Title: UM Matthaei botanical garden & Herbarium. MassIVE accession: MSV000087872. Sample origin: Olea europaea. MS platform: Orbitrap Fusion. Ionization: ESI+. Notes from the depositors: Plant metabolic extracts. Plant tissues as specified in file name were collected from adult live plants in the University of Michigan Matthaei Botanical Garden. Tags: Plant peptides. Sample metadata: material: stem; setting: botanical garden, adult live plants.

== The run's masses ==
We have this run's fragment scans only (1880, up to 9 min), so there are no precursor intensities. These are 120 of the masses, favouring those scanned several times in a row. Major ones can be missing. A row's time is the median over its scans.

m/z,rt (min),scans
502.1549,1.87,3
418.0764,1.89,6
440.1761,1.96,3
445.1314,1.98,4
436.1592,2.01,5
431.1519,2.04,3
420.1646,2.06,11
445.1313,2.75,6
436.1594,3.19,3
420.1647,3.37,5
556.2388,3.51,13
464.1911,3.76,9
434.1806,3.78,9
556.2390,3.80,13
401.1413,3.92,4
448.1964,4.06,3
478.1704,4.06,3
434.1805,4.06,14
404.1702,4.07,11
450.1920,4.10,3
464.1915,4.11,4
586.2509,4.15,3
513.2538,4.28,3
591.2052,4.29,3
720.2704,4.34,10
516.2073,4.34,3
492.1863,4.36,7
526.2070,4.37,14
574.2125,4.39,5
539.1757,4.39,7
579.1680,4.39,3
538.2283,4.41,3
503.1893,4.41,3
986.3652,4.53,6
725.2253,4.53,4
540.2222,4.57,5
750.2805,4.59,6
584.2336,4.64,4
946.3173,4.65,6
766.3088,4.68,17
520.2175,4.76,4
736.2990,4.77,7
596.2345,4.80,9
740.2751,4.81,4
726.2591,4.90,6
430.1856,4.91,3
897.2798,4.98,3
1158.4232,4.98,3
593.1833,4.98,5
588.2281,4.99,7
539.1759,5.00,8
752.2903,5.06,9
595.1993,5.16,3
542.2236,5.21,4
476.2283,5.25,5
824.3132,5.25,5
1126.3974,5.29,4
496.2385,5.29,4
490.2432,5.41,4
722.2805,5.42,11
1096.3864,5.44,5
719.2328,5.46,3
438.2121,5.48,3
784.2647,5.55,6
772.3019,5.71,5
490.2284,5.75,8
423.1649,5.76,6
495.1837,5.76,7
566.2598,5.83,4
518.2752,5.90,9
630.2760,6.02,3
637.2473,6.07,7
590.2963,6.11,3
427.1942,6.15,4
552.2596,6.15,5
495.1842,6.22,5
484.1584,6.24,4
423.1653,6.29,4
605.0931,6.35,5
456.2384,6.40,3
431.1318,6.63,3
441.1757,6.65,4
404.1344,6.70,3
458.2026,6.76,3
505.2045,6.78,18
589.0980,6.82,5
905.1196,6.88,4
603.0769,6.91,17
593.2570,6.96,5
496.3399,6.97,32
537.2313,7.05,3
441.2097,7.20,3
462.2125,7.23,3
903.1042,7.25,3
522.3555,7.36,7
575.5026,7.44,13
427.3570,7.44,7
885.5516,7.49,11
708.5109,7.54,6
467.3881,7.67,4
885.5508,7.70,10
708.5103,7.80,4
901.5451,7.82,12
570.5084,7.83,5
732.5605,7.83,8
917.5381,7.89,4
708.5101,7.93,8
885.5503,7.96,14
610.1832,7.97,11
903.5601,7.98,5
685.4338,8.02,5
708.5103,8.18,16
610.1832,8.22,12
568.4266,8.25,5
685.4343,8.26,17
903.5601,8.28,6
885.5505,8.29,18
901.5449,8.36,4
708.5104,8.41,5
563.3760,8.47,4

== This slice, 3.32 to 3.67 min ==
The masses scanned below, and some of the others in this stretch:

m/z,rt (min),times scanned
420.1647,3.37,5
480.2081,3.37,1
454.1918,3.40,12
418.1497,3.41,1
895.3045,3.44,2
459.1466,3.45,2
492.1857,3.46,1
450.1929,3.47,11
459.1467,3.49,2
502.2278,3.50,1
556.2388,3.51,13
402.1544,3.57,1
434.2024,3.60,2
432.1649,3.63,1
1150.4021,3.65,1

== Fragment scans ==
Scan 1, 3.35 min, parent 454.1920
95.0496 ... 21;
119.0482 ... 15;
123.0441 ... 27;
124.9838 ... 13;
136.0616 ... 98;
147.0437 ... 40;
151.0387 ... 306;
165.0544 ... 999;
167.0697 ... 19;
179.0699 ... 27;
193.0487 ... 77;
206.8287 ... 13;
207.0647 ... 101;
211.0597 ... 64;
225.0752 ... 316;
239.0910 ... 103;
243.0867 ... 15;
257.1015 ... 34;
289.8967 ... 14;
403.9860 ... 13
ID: C18H32NO12+; most likely C18H28O12 as [M+NH4]+. No structure assigned. Estimated probability 0.99.
Assigned peaks: 151.0387 C8H7O3+; 165.0544 C9H9O3+; 193.0487 C10H9O4+; 207.0647 C11H11O4+; 211.0597 C10H11O5+; 225.0752 C11H13O5+; 239.0910 C12H15O5+
Ranked candidates for C18H28O12 [M+NH4]+: 0.15 Alpigenoside, COC(=O)CC1C(C(=O)OC)=COC(OC2OC(CO)C(O)C(O)C2O)C1C(C)O; 0.07 COC1OC(OC2OC(CO)C(O)C(O)C2O)C2C(=C1OC(C)=O)CC(O)C2(C)O; 0.78 other

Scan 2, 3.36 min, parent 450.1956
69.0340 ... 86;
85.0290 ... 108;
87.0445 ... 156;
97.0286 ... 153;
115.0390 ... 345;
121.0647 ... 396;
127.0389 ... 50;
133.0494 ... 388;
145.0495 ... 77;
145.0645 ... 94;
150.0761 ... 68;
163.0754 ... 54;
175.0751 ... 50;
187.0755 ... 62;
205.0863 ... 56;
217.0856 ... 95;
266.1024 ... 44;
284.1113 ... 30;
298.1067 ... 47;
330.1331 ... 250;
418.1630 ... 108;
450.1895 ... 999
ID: The ion is best explained as C19H32NO11+.
Assigned peaks: 69.0340 C4H5O+; 85.0290 C4H5O2+; 87.0445 C4H7O2+; 97.0286 C5H5O2+; 115.0390 C5H7O3+; 121.0647 C8H9O+; 127.0389 C6H7O3+; 133.0494 C5H9O4+; 145.0495 C6H9O4+; 145.0645 C10H9O+; 150.0761 C5H12NO4+; 163.0754 C10H11O2+; 175.0751 C11H11O2+; 187.0755 C12H11O2+; 205.0863 C12H13O3+; 217.0856 C13H13O3+; 284.1113 C13H18NO6+ (loss of C6H14O5); 330.1331 C18H20NO5+

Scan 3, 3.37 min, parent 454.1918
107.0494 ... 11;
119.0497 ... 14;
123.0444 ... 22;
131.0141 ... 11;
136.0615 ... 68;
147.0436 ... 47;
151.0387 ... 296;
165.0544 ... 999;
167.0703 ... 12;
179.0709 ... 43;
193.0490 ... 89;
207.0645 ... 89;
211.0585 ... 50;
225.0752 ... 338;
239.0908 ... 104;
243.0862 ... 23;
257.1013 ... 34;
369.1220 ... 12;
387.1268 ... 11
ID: C18H32NO12+; most likely C18H28O12 as [M+NH4]+. No structure assigned. Estimated probability 0.99.
Assigned peaks: 147.0436 C9H7O2+; 151.0387 C8H7O3+; 165.0544 C9H9O3+; 179.0709 C10H11O3+; 193.0490 C10H9O4+; 207.0645 C11H11O4+; 225.0752 C11H13O5+; 239.0908 C12H15O5+
Ranked candidates for C18H28O12 [M+NH4]+: 0.15 Alpigenoside, COC(=O)CC1C(C(=O)OC)=COC(OC2OC(CO)C(O)C(O)C2O)C1C(C)O; 0.07 COC1OC(OC2OC(CO)C(O)C(O)C2O)C2C(=C1OC(C)=O)CC(O)C2(C)O; 0.78 other

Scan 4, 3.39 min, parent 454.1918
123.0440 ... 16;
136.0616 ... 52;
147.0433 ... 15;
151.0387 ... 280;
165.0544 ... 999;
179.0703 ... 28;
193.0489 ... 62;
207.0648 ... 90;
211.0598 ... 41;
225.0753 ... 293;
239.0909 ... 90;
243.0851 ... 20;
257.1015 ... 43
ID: C18H32NO12+; most likely C18H28O12 as [M+NH4]+. No structure assigned. Estimated probability 0.99. Class: Prenol lipids.
Assigned peaks: 151.0387 C8H7O3+; 165.0544 C9H9O3+; 193.0489 C10H9O4+; 207.0648 C11H11O4+; 211.0598 C10H11O5+; 225.0753 C11H13O5+; 239.0909 C12H15O5+; 257.1015 C12H17O6+ (loss of C6H15NO6)
Ranked candidates for C18H28O12 [M+NH4]+: 0.15 Alpigenoside, COC(=O)CC1C(C(=O)OC)=COC(OC2OC(CO)C(O)C(O)C2O)C1C(C)O; 0.07 COC1OC(OC2OC(CO)C(O)C(O)C2O)C2C(=C1OC(C)=O)CC(O)C2(C)O; 0.78 other

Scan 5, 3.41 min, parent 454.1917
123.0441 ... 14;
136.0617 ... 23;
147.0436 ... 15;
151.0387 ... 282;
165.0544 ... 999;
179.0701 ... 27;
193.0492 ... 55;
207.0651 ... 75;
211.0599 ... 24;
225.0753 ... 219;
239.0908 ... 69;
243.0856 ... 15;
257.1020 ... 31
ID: C18H32NO12+; most likely C18H28O12 as [M+NH4]+. No structure assigned. Estimated probability 0.99. Class: Prenol lipids.
Assigned peaks: 151.0387 C8H7O3+; 165.0544 C9H9O3+; 193.0492 C10H9O4+; 207.0651 C11H11O4+; 225.0753 C11H13O5+; 239.0908 C12H15O5+
Ranked candidates for C18H28O12 [M+NH4]+: 0.15 Alpigenoside, COC(=O)CC1C(C(=O)OC)=COC(OC2OC(CO)C(O)C(O)C2O)C1C(C)O; 0.07 COC1OC(OC2OC(CO)C(O)C(O)C2O)C2C(=C1OC(C)=O)CC(O)C2(C)O; 0.78 other

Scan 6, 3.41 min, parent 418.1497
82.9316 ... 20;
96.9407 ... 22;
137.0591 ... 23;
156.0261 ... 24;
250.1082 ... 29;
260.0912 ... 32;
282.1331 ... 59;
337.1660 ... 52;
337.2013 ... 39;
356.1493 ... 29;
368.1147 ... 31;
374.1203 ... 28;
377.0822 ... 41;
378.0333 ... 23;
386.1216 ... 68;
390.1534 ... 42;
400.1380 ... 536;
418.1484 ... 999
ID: Ion formula probably C21H24NO8+. Estimated probability 0.65.
Assigned peaks: 137.0591 C8H9O2+; 260.0912 C14H14NO4+ (loss of C7H10O4); 282.1331 C14H20NO5+ (loss of C7H4O3); 356.1493 C20H22NO5+ (loss of CH2O3); 386.1216 C20H20NO7+ (loss of CH4O); 390.1534 C20H24NO7+ (loss of CO); 400.1380 C21H22NO7+ (loss of H2O); 418.1484 C21H24NO8+ (precursor)

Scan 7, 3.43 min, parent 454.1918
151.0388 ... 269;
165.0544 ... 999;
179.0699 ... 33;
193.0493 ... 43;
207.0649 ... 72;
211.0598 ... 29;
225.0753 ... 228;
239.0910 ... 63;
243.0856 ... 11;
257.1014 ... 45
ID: C18H32NO12+; most likely C18H28O12 as [M+NH4]+. No structure assigned. Estimated probability 0.99.
Assigned peaks: 151.0388 C8H7O3+; 165.0544 C9H9O3+; 193.0493 C10H9O4+; 207.0649 C11H11O4+; 225.0753 C11H13O5+; 239.0910 C12H15O5+; 257.1014 C12H17O6+ (loss of C6H15NO6)
Ranked candidates for C18H28O12 [M+NH4]+: 0.15 Alpigenoside, COC(=O)CC1C(C(=O)OC)=COC(OC2OC(CO)C(O)C(O)C2O)C1C(C)O; 0.07 COC1OC(OC2OC(CO)C(O)C(O)C2O)C2C(=C1OC(C)=O)CC(O)C2(C)O; 0.78 other

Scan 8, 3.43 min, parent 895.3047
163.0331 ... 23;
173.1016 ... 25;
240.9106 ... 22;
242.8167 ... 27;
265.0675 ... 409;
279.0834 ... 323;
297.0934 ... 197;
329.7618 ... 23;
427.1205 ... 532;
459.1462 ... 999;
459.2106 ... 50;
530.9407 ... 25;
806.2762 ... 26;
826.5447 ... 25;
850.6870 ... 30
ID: C36H56NaO24+; most likely C18H28O12 as [2M+Na]+. No structure assigned. Another ion of the same compound would help confirm this. Estimated probability 0.90.
Assigned peaks: 265.0675 C11H14NaO6+; 279.0834 C12H16NaO6+; 297.0934 C12H18NaO7+; 427.1205 C17H24NaO11+; 459.1462 C18H28NaO12+; 459.2106 C36H27+

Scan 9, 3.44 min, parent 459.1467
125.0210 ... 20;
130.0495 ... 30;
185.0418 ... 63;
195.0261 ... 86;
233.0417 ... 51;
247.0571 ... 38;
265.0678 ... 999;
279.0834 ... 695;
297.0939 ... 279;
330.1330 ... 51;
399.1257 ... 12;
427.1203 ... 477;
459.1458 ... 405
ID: C18H28NaO12+; most likely C18H28O12 as [M+Na]+. No structure assigned. Estimated probability 0.99.
Assigned peaks: 185.0418 C6H10NaO5+; 195.0261 C7H8NaO5+; 233.0417 C10H10NaO5+; 265.0678 C11H14NaO6+ (loss of C7H14O6); 279.0834 C12H16NaO6+ (loss of C6H12O6); 297.0939 C12H18NaO7+ (loss of C6H10O5); 427.1203 C17H24NaO11+ (loss of CH4O); 459.1458 C18H28NaO12+ (precursor)

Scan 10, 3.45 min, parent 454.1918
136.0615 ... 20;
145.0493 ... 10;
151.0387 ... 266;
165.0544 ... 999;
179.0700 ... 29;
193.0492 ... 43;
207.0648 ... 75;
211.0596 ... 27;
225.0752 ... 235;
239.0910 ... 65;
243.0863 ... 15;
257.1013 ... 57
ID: C18H32NO12+; most likely C18H28O12 as [M+NH4]+. No structure assigned. Estimated probability 0.99.
Assigned peaks: 151.0387 C8H7O3+; 165.0544 C9H9O3+; 193.0492 C10H9O4+; 207.0648 C11H11O4+; 225.0752 C11H13O5+; 239.0910 C12H15O5+; 257.1013 C12H17O6+ (loss of C6H15NO6)
Ranked candidates for C18H28O12 [M+NH4]+: 0.15 Alpigenoside, COC(=O)CC1C(C(=O)OC)=COC(OC2OC(CO)C(O)C(O)C2O)C1C(C)O; 0.07 COC1OC(OC2OC(CO)C(O)C(O)C2O)C2C(=C1OC(C)=O)CC(O)C2(C)O; 0.78 other

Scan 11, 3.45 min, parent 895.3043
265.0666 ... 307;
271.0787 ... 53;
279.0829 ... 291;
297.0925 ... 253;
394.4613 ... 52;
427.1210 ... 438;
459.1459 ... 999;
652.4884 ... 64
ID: C36H56NaO24+; most likely C18H28O12 as [2M+Na]+. No structure assigned. Another ion of the same compound would help confirm this. Estimated probability 0.91.
Assigned peaks: 271.0787 C10H16NaO7+; 279.0829 C12H16NaO6+; 427.1210 C17H24NaO11+; 459.1459 C18H28NaO12+

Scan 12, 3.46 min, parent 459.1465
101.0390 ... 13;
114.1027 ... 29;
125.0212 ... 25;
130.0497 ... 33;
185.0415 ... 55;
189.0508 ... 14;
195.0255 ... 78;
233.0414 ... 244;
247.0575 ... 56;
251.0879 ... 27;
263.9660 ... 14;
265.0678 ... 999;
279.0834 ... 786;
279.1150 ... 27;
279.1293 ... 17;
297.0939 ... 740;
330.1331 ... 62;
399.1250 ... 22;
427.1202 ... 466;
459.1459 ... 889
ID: C18H28NaO12+; most likely C18H28O12 as [M+Na]+. No structure assigned. Estimated probability 0.99.
Assigned peaks: 185.0415 C6H10NaO5+; 195.0255 C7H8NaO5+; 233.0414 C10H10NaO5+; 247.0575 C11H12NaO5+; 265.0678 C11H14NaO6+ (loss of C7H14O6); 279.0834 C12H16NaO6+ (loss of C6H12O6); 297.0939 C12H18NaO7+ (loss of C6H10O5); 427.1202 C17H24NaO11+ (loss of CH4O); 459.1459 C18H28NaO12+ (precursor)

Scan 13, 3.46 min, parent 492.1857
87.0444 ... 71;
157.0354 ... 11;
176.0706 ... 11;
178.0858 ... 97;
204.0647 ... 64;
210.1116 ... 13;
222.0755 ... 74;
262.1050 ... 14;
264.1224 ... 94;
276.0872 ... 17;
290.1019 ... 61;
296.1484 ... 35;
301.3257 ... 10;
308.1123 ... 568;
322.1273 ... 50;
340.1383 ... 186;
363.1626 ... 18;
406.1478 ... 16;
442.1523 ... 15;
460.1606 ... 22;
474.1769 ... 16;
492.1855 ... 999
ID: Ion formula probably C24H30NO10+. This scan alone may not settle the call. Estimated probability 0.65.
Assigned peaks: 87.0444 C4H7O2+; 178.0858 C10H12NO2+; 204.0647 C11H10NO3+; 222.0755 C11H12NO4+; 264.1224 C14H18NO4+; 290.1019 C15H16NO5+; 296.1484 C15H22NO5+ (loss of C9H8O5); 308.1123 C15H18NO6+ (loss of C9H12O4); 322.1273 C16H20NO6+ (loss of C8H10O4); 340.1383 C16H22NO7+ (loss of C8H8O3); 492.1855 C24H30NO10+ (precursor)

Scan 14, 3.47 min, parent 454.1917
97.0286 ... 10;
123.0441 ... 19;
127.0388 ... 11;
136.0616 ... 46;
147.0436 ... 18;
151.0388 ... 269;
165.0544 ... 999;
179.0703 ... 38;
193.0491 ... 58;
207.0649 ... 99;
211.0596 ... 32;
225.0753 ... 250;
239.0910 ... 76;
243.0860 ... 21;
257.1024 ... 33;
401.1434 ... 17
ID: C18H32NO12+; most likely C18H28O12 as [M+NH4]+. No structure assigned. Estimated probability 0.99.
Assigned peaks: 151.0388 C8H7O3+; 165.0544 C9H9O3+; 193.0491 C10H9O4+; 207.0649 C11H11O4+; 225.0753 C11H13O5+; 239.0910 C12H15O5+
Ranked candidates for C18H28O12 [M+NH4]+: 0.15 Alpigenoside, COC(=O)CC1C(C(=O)OC)=COC(OC2OC(CO)C(O)C(O)C2O)C1C(C)O; 0.07 COC1OC(OC2OC(CO)C(O)C(O)C2O)C2C(=C1OC(C)=O)CC(O)C2(C)O; 0.78 other

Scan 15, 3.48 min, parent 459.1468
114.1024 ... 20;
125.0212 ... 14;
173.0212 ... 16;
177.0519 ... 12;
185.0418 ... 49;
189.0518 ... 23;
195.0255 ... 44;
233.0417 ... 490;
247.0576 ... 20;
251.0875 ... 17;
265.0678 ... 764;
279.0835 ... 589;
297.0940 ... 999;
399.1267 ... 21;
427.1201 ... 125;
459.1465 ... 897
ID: C18H28NaO12+; most likely C18H28O12 as [M+Na]+. No structure assigned. Estimated probability 0.98.
Assigned peaks: 185.0418 C6H10NaO5+; 195.0255 C7H8NaO5+; 233.0417 C10H10NaO5+; 265.0678 C11H14NaO6+ (loss of C7H14O6); 279.0835 C12H16NaO6+ (loss of C6H12O6); 297.0940 C12H18NaO7+ (loss of C6H10O5); 427.1201 C17H24NaO11+ (loss of CH4O); 459.1465 C18H28NaO12+ (precursor)

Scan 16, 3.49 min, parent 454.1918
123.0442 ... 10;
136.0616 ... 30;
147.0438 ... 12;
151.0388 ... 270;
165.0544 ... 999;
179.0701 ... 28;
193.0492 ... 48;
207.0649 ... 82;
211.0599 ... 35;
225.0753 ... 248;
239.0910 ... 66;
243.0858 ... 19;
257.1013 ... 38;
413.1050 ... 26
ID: C18H32NO12+; most likely C18H28O12 as [M+NH4]+. No structure assigned. Estimated probability 0.99.
Assigned peaks: 151.0388 C8H7O3+; 165.0544 C9H9O3+; 193.0492 C10H9O4+; 207.0649 C11H11O4+; 225.0753 C11H13O5+; 239.0910 C12H15O5+
Ranked candidates for C18H28O12 [M+NH4]+: 0.15 Alpigenoside, COC(=O)CC1C(C(=O)OC)=COC(OC2OC(CO)C(O)C(O)C2O)C1C(C)O; 0.07 COC1OC(OC2OC(CO)C(O)C(O)C2O)C2C(=C1OC(C)=O)CC(O)C2(C)O; 0.78 other

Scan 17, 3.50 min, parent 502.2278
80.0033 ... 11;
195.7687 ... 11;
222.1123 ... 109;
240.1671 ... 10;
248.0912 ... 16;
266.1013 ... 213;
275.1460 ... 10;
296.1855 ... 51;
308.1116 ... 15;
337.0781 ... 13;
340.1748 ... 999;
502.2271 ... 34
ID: Ion formula probably C23H36NO11+. Estimated probability 0.65.
Assigned peaks: 222.1123 C12H16NO3+; 266.1013 C13H16NO5+; 296.1855 C16H26NO4+; 340.1748 C17H26NO6+ (loss of C6H10O5); 502.2271 C23H36NO11+ (precursor)

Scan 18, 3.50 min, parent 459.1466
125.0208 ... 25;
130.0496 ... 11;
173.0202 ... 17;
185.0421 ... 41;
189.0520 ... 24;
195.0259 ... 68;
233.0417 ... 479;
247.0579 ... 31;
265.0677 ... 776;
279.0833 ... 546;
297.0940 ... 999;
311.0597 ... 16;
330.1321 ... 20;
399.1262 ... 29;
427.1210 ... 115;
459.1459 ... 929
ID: C18H28NaO12+; most likely C18H28O12 as [M+Na]+. No structure assigned. Estimated probability 0.98.
Assigned peaks: 185.0421 C6H10NaO5+; 195.0259 C7H8NaO5+; 233.0417 C10H10NaO5+; 265.0677 C11H14NaO6+ (loss of C7H14O6); 279.0833 C12H16NaO6+ (loss of C6H12O6); 297.0940 C12H18NaO7+ (loss of C6H10O5); 427.1210 C17H24NaO11+ (loss of CH4O); 459.1459 C18H28NaO12+ (precursor)

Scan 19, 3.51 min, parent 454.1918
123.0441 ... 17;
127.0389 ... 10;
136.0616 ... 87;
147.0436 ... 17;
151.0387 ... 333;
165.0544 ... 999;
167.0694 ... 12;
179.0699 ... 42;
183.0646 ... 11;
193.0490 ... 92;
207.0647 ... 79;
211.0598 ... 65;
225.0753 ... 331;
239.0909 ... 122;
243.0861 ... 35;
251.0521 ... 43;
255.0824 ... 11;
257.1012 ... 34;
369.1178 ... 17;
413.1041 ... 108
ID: C18H32NO12+; most likely C18H28O12 as [M+NH4]+. No structure assigned. Estimated probability 0.99.
Assigned peaks: 151.0387 C8H7O3+; 165.0544 C9H9O3+; 179.0699 C10H11O3+; 193.0490 C10H9O4+; 207.0647 C11H11O4+; 211.0598 C10H11O5+; 225.0753 C11H13O5+; 239.0909 C12H15O5+
Ranked candidates for C18H28O12 [M+NH4]+: 0.15 Alpigenoside, COC(=O)CC1C(C(=O)OC)=COC(OC2OC(CO)C(O)C(O)C2O)C1C(C)O; 0.07 COC1OC(OC2OC(CO)C(O)C(O)C2O)C2C(=C1OC(C)=O)CC(O)C2(C)O; 0.78 other

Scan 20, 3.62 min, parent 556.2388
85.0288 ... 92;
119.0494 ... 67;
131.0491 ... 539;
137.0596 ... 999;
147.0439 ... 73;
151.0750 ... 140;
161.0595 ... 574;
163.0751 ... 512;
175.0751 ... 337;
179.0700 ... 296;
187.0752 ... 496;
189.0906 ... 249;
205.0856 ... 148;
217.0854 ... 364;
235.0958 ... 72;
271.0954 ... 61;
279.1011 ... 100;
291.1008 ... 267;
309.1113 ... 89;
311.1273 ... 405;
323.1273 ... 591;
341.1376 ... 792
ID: [M+NH4]+ of C26H34O12; a weak lead is COc1cc(C(OC2OC(CO)C(O)C(O)C2O)C(CO)Oc2ccc(C=CCO)cc2OC)ccc1O or something close to it. Estimated probability 0.52.
Assigned peaks: 85.0288 C4H5O2+; 119.0494 C8H7O+; 131.0491 C9H7O+; 137.0596 C8H9O2+; 147.0439 C9H7O2+; 151.0750 C9H11O2+; 161.0595 C10H9O2+; 163.0751 C10H11O2+; 175.0751 C11H11O2+; 179.0700 C10H11O3+; 187.0752 C12H11O2+; 189.0906 C12H13O2+; 205.0856 C12H13O3+; 217.0854 C13H13O3+; 235.0958 C13H15O4+; 271.0954 C16H15O4+; 279.1011 C18H15O3+; 291.1008 C19H15O3+

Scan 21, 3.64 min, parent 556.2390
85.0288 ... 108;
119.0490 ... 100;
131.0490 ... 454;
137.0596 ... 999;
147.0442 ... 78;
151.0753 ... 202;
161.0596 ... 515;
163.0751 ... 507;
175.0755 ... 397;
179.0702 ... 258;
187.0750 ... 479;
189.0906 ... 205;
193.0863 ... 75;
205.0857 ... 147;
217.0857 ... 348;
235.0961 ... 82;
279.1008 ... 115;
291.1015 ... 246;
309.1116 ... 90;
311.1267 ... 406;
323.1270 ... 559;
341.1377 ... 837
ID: [M+NH4]+ of C26H34O12; a weak lead is COc1cc(C(OC2OC(CO)C(O)C(O)C2O)C(CO)Oc2ccc(C=CCO)cc2OC)ccc1O or something close to it. Estimated probability 0.52.
Assigned peaks: 85.0288 C4H5O2+; 119.0490 C8H7O+; 131.0490 C9H7O+; 137.0596 C8H9O2+; 147.0442 C9H7O2+; 151.0753 C9H11O2+; 161.0596 C10H9O2+; 163.0751 C10H11O2+; 175.0755 C11H11O2+; 179.0702 C10H11O3+; 187.0750 C12H11O2+; 189.0906 C12H13O2+; 193.0863 C11H13O3+; 205.0857 C12H13O3+; 217.0857 C13H13O3+; 235.0961 C13H15O4+; 279.1008 C18H15O3+; 291.1015 C19H15O3+

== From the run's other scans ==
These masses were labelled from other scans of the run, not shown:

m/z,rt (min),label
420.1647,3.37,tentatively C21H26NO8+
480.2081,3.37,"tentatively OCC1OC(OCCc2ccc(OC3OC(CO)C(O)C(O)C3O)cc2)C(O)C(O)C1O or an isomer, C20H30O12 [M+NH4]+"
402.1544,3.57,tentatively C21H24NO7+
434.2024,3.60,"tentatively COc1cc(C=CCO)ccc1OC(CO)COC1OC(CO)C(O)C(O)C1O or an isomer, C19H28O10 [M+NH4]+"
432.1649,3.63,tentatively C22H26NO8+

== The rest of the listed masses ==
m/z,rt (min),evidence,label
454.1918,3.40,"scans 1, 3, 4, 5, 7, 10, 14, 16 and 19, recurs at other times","probably C18H28O12 [M+NH4]+ (perhaps background, or a peak's tail)"
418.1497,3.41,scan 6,tentatively C21H24NO8+
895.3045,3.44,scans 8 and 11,probably C18H28O12 [2M+Na]+
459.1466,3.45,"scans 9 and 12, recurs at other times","probably C18H28O12 [M+Na]+ (perhaps background, or a peak's tail)"
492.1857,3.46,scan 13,tentatively C24H30NO10+
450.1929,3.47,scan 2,C19H32NO11+
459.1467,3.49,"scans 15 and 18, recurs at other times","probably C18H28O12 [M+Na]+ (perhaps background, or a peak's tail)"
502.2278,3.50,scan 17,tentatively C23H36NO11+
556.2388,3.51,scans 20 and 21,"tentatively COc1cc(C(OC2OC(CO)C(O)C(O)C2O)C(CO)Oc2ccc(C=CCO)cc2OC)ccc1O or an isomer, C26H34O12 [M+NH4]+"
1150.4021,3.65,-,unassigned